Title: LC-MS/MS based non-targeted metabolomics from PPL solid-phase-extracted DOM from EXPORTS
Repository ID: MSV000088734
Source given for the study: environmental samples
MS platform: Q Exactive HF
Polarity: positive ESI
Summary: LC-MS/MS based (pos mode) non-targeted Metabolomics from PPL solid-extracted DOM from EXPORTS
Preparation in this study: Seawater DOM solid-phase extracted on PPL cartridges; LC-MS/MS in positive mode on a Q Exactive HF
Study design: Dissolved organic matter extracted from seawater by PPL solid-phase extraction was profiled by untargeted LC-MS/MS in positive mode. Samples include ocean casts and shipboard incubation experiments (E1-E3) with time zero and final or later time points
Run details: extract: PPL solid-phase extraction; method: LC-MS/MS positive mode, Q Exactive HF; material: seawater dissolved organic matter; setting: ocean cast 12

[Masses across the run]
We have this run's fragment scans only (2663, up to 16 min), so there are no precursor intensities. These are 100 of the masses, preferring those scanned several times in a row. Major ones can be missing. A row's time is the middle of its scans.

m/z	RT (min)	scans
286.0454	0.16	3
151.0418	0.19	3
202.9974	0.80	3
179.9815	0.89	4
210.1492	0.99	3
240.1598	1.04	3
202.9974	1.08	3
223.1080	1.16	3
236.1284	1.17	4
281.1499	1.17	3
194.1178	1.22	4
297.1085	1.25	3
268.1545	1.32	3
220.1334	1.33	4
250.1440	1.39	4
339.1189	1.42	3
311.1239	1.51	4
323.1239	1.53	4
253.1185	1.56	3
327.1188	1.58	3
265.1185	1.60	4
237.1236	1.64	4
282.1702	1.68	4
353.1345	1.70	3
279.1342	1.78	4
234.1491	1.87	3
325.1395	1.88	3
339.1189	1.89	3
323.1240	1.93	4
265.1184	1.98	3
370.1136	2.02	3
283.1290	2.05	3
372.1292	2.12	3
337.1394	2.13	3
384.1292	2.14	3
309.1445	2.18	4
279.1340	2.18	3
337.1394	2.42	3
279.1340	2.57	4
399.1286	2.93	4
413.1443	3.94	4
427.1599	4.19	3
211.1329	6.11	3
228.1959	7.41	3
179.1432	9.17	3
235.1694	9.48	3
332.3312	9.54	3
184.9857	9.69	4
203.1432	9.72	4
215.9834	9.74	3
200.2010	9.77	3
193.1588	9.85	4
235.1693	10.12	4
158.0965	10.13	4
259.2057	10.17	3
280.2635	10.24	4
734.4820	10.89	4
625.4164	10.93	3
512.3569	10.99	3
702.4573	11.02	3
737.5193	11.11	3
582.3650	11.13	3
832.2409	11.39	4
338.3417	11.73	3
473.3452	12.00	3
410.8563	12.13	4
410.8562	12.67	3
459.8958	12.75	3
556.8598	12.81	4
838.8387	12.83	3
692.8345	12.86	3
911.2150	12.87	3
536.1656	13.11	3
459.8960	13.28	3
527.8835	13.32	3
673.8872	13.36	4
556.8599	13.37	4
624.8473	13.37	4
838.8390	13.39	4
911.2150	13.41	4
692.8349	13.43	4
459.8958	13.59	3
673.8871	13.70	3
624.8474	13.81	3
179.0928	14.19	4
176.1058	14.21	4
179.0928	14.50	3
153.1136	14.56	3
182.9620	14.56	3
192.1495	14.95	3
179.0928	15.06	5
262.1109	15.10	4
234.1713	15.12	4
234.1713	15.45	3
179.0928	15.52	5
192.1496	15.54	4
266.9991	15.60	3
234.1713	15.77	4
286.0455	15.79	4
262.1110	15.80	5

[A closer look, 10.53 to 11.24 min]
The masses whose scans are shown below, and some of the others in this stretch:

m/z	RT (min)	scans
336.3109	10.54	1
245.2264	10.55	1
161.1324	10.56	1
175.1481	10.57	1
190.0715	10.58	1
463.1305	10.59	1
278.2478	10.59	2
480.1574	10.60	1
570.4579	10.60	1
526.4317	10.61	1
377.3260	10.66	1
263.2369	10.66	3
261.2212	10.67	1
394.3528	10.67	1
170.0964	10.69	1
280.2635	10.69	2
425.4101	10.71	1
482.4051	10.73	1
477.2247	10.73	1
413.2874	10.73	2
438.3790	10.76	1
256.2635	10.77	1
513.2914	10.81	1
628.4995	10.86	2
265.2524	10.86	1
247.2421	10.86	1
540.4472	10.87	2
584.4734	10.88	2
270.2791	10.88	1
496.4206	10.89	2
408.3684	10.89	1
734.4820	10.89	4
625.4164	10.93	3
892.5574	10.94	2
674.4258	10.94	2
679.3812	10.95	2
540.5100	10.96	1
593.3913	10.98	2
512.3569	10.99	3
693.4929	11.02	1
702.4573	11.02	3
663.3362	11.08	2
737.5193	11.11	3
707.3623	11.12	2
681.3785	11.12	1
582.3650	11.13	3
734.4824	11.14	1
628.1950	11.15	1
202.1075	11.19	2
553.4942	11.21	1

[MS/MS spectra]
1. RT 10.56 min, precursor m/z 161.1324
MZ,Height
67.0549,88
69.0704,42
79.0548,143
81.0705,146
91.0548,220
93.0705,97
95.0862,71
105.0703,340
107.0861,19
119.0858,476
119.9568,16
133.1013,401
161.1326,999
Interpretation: Ion formula C12H17+; adduct and structure open. Confidence 0.99.
Fragment ions: 161.1326 = precursor; 133.1013 = C10H13+; 119.0858 = C9H11+; 105.0703 = C8H9+; 95.0862 = C7H11+; 93.0705 = C7H9+; 91.0548 = C7H7+; 81.0705 = C6H9+; 79.0548 = C6H7+; 69.0704 = C5H9+; 67.0549 = C5H7+

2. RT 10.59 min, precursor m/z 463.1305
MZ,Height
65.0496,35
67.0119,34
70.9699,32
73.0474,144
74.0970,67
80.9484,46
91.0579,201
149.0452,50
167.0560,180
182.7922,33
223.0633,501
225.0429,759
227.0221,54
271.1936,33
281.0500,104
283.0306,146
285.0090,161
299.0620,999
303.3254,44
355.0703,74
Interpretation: C23H25F3N2O5S, [M+H-2H2O]+, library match (level 2). SMILES CC1CN(c2ccc(OC(F)(F)F)cc2)CC(C)N1S(=O)(=O)c1cccc2c1CC(C(=O)O)C2.
Fragment ions: 355.0703 = C19H10F3N2O2+; 299.0620 = C16H13NO3S+•; 283.0306 = C15H9NO3S+•; 281.0500 = C16H8FNO3+•; 223.0633 = C14H9NO2+•; 91.0579 = C4H11S+

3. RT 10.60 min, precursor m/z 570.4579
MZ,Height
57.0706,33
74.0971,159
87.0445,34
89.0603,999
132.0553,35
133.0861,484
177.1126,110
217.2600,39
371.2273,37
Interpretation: Ion C29H64NO9+, likely [M+NH4]+ of C29H60O9; structure open. Confidence 0.94. Likely class: Organooxygen compounds.
Chance of each structure for C29H60O9 [M+NH4]+: CCCCCCCCCCCC(C)OCCOCCOCCOCCOCCOCCOCCOCCO (0.26); CCCCCCCCCCCCCOCCOCCOCCOCCOCCOCCOCCOCCO (0.14); CCCCCCCCCCC(CC)OCCOCCOCCOCCOCCOCCOCCOCCO (in silico) (0.04); CCCCCCC(CCCCCC)OCCOCCOCCOCCOCCOCCOCCOCCO (in silico) (0.03); none of these (0.53)
Fragment ions: 177.1126 = C8H17O4+; 133.0861 = C6H13O3+; 89.0603 = C4H9O2+

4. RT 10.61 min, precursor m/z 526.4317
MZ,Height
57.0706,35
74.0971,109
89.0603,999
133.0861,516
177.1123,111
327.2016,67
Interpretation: Ion C27H60NO8+, likely [M+NH4]+ of C27H56O8; structure open. Confidence 0.97. Likely class: Organooxygen compounds.
Chance of each structure for C27H56O8 [M+NH4]+: CCCCCCCCCCCCCOCCOCCOCCOCCOCCOCCOCCO (0.19); CCCCCCCCCCCC(C)OCCOCCOCCOCCOCCOCCOCCO (in silico) (0.10); none of these (0.71)
Fragment ions: 327.2016 = C14H31O8+

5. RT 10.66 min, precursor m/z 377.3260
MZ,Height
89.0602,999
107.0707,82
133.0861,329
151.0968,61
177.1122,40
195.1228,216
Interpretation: [M+H]+ of C21H44O5; a weak lead is 2-[2-[2-(2-tridecoxyethoxy)ethoxy]ethoxy]ethanol, CCCCCCCCCCCCCOCCOCCOCCOCCO or something close to it. Confidence 0.57. Likely class: Organooxygen compounds.
Fragment ions: 195.1228 = C8H19O5+; 151.0968 = C6H15O4+; 107.0707 = C4H11O3+

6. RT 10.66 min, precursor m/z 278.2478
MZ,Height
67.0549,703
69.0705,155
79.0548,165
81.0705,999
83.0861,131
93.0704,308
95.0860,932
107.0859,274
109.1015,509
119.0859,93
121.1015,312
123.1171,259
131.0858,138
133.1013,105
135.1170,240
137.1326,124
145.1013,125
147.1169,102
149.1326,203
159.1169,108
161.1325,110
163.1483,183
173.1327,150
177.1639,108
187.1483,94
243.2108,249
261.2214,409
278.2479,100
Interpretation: Ion formula C18H32NO+; adduct and structure open. Confidence 0.98. Likely class: Fatty Acyls.
Fragment ions: 278.2479 = precursor; 261.2214 = C18H29O+; 243.2108 = C18H27+; 177.1639 = C13H21+; 163.1483 = C12H19+; 161.1325 = C12H17+; 149.1326 = C11H17+; 147.1169 = C11H15+; 145.1013 = C11H13+; 137.1326 = C10H17+; 135.1170 = C10H15+; 133.1013 = C10H13+; 131.0858 = C10H11+; 123.1171 = C9H15+; 121.1015 = C9H13+; 119.0859 = C9H11+; 109.1015 = C8H13+; 107.0859 = C8H11+; 95.0860 = C7H11+; 93.0704 = C7H9+; 83.0861 = C6H11+; 81.0705 = C6H9+; 79.0548 = C6H7+; 69.0705 = C5H9+; 67.0549 = C5H7+

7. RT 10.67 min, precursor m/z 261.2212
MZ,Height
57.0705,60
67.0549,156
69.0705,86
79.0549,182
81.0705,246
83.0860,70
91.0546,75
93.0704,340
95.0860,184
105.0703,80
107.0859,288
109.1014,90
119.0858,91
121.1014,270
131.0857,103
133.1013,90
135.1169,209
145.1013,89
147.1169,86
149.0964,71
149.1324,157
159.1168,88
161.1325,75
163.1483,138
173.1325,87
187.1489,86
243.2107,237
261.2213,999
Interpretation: Ion formula C18H29O+; adduct and structure open. Confidence 1.00.
Fragment ions: 261.2213 = precursor; 243.2107 = C18H27+; 187.1489 = C14H19+; 173.1325 = C13H17+; 163.1483 = C12H19+; 161.1325 = C12H17+; 159.1168 = C12H15+; 149.1324 = C11H17+; 149.0964 = C10H13O+; 147.1169 = C11H15+; 145.1013 = C11H13+; 135.1169 = C10H15+; 133.1013 = C10H13+; 131.0857 = C10H11+; 121.1014 = C9H13+; 119.0858 = C9H11+; 109.1014 = C8H13+; 107.0859 = C8H11+; 105.0703 = C8H9+; 95.0860 = C7H11+; 93.0704 = C7H9+; 91.0546 = C7H7+; 83.0860 = C6H11+; 81.0705 = C6H9+; 79.0549 = C6H7+; 69.0705 = C5H9+; 67.0549 = C5H7+; 57.0705 = C4H9+

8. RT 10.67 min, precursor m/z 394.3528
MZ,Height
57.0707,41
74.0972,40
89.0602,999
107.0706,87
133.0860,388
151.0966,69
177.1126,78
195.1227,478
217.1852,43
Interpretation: Elutes with scan 5, and together they fit one molecule, C21H44O5, as [M+H]+ there and [M+NH4]+ here. That would make the ion C21H48NO5+.
Chance of each structure for C21H44O5 [M+NH4]+: 2-[2-[2-(2-tridecoxyethoxy)ethoxy]ethoxy]ethanol, CCCCCCCCCCCCCOCCOCCOCCOCCO (0.13); 2-[2-[2-(2-tridecan-7-yloxyethoxy)ethoxy]ethoxy]ethanol, CCCCCCC(CCCCCC)OCCOCCOCCOCCO (0.06); CCCCCCCCCCCC(C)OCCOCCOCCOCCO (in silico) (0.04); none of these (0.77)
Fragment ions: 195.1227 = C8H19O5+; 151.0966 = C6H15O4+; 107.0706 = C4H11O3+; 57.0707 = C4H9+

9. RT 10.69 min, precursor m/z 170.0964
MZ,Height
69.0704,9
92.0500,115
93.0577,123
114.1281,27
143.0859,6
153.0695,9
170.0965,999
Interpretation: Ion formula C12H12N+; adduct and structure open. Confidence 1.00.
Fragment ions: 170.0965 = precursor; 153.0695 = C12H9+; 143.0859 = C11H11+; 93.0577 = C6H7N+•; 92.0500 = C6H6N+

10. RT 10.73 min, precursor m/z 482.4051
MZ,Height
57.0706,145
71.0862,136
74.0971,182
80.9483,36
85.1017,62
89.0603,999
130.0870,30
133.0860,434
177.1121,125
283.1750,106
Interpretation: Ion C25H56NO7+, likely [M+NH4]+ of C25H52O7; structure open. Confidence 0.93. Likely class: Organooxygen compounds.
Chance of each structure for C25H52O7 [M+NH4]+: CCCCCCCCCCCCCOCCOCCOCCOCCOCCOCCO (0.21); CCCCCCCCCCCC(C)OCCOCCOCCOCCOCCOCCO (in silico) (0.12); CC(C)CCCCCCCCCCOCCOCCOCCOCCOCCOCCO (0.03); none of these (0.64)
Fragment ions: 283.1750 = C12H27O7+; 85.1017 = C6H13+; 71.0862 = C5H11+; 57.0706 = C4H9+

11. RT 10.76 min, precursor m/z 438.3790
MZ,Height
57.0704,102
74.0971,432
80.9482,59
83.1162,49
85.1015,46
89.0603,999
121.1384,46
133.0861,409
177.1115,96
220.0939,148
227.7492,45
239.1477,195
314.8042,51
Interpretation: Ion formula C23H52NO6+; adduct and structure open. Confidence 0.97. Likely class: Organooxygen compounds.
Fragment ions: 85.1015 = C6H13+; 57.0704 = C4H9+

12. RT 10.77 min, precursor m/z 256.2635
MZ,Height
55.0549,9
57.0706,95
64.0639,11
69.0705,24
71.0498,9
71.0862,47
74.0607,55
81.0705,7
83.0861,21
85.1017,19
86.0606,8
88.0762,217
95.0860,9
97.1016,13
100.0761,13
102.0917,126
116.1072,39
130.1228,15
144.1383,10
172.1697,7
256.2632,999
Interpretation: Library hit: Palmitamide; C16H33NO; [M+H]+; CCCCCCCCCCCCCCCC(N)=O. Shorthand FA 16:0 amide. Chain, branch and double-bond positions are not determined. Belongs to Lipids and lipid-like molecules / Fatty Acyls.
Fragment ions: 256.2632 = precursor; 172.1697 = C10H22NO+; 144.1383 = C8H18NO+; 130.1228 = C7H16NO+; 116.1072 = C6H14NO+; 102.0917 = C5H12NO+; 100.0761 = C5H10NO+; 97.1016 = C7H13+; 95.0860 = C7H11+; 88.0762 = C4H10NO+; 86.0606 = C4H8NO+; 85.1017 = C6H13+; 83.0861 = C6H11+; 81.0705 = C6H9+; 74.0607 = C3H8NO+; 71.0862 = C5H11+; 71.0498 = C4H7O+; 69.0705 = C5H9+; 57.0706 = C4H9+; 55.0549 = C4H7+

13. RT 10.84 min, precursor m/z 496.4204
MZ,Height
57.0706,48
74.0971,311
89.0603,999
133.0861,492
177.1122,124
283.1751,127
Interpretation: Ion formula C26H58NO7+; adduct and structure open. Confidence 0.96. Likely class: Organooxygen compounds.
Fragment ions: 283.1751 = C12H27O7+; 57.0706 = C4H9+

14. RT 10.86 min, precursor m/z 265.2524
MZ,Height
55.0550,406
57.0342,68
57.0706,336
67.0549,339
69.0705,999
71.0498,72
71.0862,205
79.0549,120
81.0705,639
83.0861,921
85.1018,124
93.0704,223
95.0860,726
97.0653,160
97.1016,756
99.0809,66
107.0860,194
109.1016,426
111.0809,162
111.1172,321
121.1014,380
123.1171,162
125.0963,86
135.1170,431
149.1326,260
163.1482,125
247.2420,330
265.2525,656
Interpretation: Ion formula C18H33O+; adduct and structure open. Confidence 1.00. Likely class: Fatty Acyls.
Fragment ions: 265.2525 = precursor; 247.2420 = C18H31+; 163.1482 = C12H19+; 149.1326 = C11H17+; 135.1170 = C10H15+; 125.0963 = C8H13O+; 123.1171 = C9H15+; 121.1014 = C9H13+; 111.1172 = C8H15+; 111.0809 = C7H11O+; 109.1016 = C8H13+; 107.0860 = C8H11+; 99.0809 = C6H11O+; 97.1016 = C7H13+; 97.0653 = C6H9O+; 95.0860 = C7H11+; 93.0704 = C7H9+; 85.1018 = C6H13+; 83.0861 = C6H11+; 81.0705 = C6H9+; 79.0549 = C6H7+; 71.0862 = C5H11+; 71.0498 = C4H7O+; 69.0705 = C5H9+; 67.0549 = C5H7+; 57.0706 = C4H9+; 57.0342 = C3H5O+; 55.0550 = C4H7+

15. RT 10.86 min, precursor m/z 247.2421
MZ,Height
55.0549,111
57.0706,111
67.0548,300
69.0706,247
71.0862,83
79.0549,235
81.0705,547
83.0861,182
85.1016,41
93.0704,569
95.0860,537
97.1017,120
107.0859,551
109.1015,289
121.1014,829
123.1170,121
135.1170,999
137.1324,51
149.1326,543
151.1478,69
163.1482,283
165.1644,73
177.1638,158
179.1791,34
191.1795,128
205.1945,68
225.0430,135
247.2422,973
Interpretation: Ion formula C18H31+; adduct and structure open. Confidence 1.00.
Fragment ions: 247.2422 = precursor; 191.1795 = C14H23+; 177.1638 = C13H21+; 165.1644 = C12H21+; 163.1482 = C12H19+; 151.1478 = C11H19+; 149.1326 = C11H17+; 137.1324 = C10H17+; 135.1170 = C10H15+; 123.1170 = C9H15+; 121.1014 = C9H13+; 109.1015 = C8H13+; 107.0859 = C8H11+; 97.1017 = C7H13+; 95.0860 = C7H11+; 93.0704 = C7H9+; 85.1016 = C6H13+; 83.0861 = C6H11+; 81.0705 = C6H9+; 79.0549 = C6H7+; 71.0862 = C5H11+; 69.0706 = C5H9+; 67.0548 = C5H7+; 57.0706 = C4H9+; 55.0549 = C4H7+

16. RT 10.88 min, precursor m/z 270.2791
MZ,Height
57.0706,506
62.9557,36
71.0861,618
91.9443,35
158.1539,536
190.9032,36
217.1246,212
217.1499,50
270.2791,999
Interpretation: Ion C17H36NO+, likely [M+H]+ of C17H35NO; structure open. Confidence 0.96.
Chance of each structure for C17H35NO [M+H]+: N,N-bis(2-ethylhexyl)formamide, CCCCC(CC)CN(C=O)CC(CC)CCCC (0.28); N,N-dioctylformamide, CCCCCCCCN(C=O)CCCCCCCC (0.06); N-octylnonanamide, CCCCCCCCNC(=O)CCCCCCCC (0.04); none of these (0.62)
Fragment ions: 270.2791 = precursor; 158.1539 = C9H20NO+; 71.0861 = C5H11+; 57.0706 = C4H9+

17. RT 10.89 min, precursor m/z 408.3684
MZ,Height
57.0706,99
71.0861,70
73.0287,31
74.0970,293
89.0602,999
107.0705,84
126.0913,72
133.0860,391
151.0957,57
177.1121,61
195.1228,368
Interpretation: Ion formula C22H50NO5+; adduct and structure open. Confidence 0.99. Likely class: Organooxygen compounds.
Fragment ions: 195.1228 = C8H19O5+; 107.0705 = C4H11O3+; 71.0861 = C5H11+; 57.0706 = C4H9+

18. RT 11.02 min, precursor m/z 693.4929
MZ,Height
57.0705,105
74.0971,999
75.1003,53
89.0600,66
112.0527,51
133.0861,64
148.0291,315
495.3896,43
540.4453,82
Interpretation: Fragments with one fitting formula: 133.0861 C6H13O3+, 89.0600 C4H9O2+, 74.0971 C4H12N+.

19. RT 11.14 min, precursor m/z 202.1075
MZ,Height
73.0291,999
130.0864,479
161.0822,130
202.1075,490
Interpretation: Ion formula C9H16NO4+; adduct and structure open. Confidence 0.99. Likely class: Carboxylic acids and derivatives.
Fragment ions: 202.1075 = precursor; 161.0822 = C7H13O4+; 130.0864 = C6H12NO2+; 73.0291 = C3H5O2+

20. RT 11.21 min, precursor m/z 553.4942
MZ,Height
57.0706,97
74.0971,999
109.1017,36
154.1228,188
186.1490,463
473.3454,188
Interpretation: Ion C33H65N2O4+; neutral C33H64N2O4, RDBE 3; structure open.
Fragment ions: 186.1490 = C10H20NO2+; 154.1228 = C9H16NO+; 74.0971 = C4H12N+; 57.0706 = C4H9+

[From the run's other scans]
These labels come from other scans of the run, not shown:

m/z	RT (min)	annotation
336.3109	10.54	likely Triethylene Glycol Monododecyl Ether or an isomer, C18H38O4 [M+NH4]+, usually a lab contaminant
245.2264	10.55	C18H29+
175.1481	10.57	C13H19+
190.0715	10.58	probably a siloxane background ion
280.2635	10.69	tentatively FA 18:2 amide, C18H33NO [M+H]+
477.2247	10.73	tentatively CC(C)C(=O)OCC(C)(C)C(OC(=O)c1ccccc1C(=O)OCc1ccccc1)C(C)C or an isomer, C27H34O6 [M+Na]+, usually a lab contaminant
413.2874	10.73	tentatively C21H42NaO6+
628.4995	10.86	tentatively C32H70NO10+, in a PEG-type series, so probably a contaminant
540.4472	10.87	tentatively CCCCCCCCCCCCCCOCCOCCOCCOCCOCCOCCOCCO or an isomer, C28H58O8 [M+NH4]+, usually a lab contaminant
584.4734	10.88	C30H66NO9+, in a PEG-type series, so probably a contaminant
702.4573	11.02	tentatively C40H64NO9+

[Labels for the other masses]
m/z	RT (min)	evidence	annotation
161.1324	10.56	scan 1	C12H17+
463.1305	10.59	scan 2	putatively CC1CN(c2ccc(OC(F)(F)F)cc2)CC(C)N1S(=O)(=O)c1cccc2c1CC(C(=O)O)C2, C23H25F3N2O5S [M+H-2H2O]+
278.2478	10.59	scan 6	C18H32NO+
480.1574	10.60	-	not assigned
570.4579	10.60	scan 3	probably C29H60O9 [M+NH4]+, in a PEG-type series, so probably a contaminant
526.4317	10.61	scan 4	probably C27H56O8 [M+NH4]+, in a PEG-type series, so probably a contaminant
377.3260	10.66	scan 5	tentatively 2-[2-[2-(2-tridecoxyethoxy)ethoxy]ethoxy]ethanol or an isomer, C21H44O5 [M+H]+, usually a lab contaminant
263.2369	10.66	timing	probably [M+H-NH3]+ of the molecule that gives 280.2635 (tentatively FA 18:2 amide)
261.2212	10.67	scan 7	C18H29O+
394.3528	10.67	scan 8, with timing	probably [M+NH4]+ of the molecule that gives 377.3260 (C21H44O5), usually a lab contaminant
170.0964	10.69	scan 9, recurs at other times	C12H12N+ (perhaps background, or a peak's tail)
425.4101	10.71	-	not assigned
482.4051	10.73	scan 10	probably C25H52O7 [M+NH4]+, in a PEG-type series, so probably a contaminant
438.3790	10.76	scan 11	C23H52NO6+, in a PEG-type series, so probably a contaminant
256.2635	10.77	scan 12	putatively Palmitamide or an isomer, C16H33NO [M+H]+, usually a lab contaminant
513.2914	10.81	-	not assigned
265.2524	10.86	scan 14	C18H33O+
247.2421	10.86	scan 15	C18H31+
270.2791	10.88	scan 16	probably C17H35NO [M+H]+
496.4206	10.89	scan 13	C26H58NO7+, in a PEG-type series, so probably a contaminant
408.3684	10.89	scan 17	C22H50NO5+, in a PEG-type series, so probably a contaminant
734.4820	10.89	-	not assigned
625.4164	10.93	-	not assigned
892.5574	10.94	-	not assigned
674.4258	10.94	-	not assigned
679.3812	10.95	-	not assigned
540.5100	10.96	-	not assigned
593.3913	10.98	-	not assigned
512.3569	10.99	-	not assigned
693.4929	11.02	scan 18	not assigned
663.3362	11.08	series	probably an ethoxylated polymer, one of a series with steps of C2H4O
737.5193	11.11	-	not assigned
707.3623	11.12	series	probably an ethoxylated polymer, one of a series with steps of C2H4O
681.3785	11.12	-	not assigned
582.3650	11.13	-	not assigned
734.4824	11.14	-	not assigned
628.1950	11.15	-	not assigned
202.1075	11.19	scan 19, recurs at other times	C9H16NO4+ (perhaps background, or a peak's tail)
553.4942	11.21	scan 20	C33H65N2O4+

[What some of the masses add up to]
- At 10.66 min, 2 masses probably come from one molecule, tentatively 2-[2-[2-(2-tridecoxyethoxy)ethoxy]ethoxy]ethanol or an isomer (C21H44O5), usually a lab contaminant: 377.3260 [M+H]+ and 394.3528 [M+NH4]+.
- At 10.69 min, 2 masses probably come from one molecule, tentatively FA 18:2 amide (C18H33NO): 280.2635 [M+H]+ and 263.2369 [M+H-NH3]+.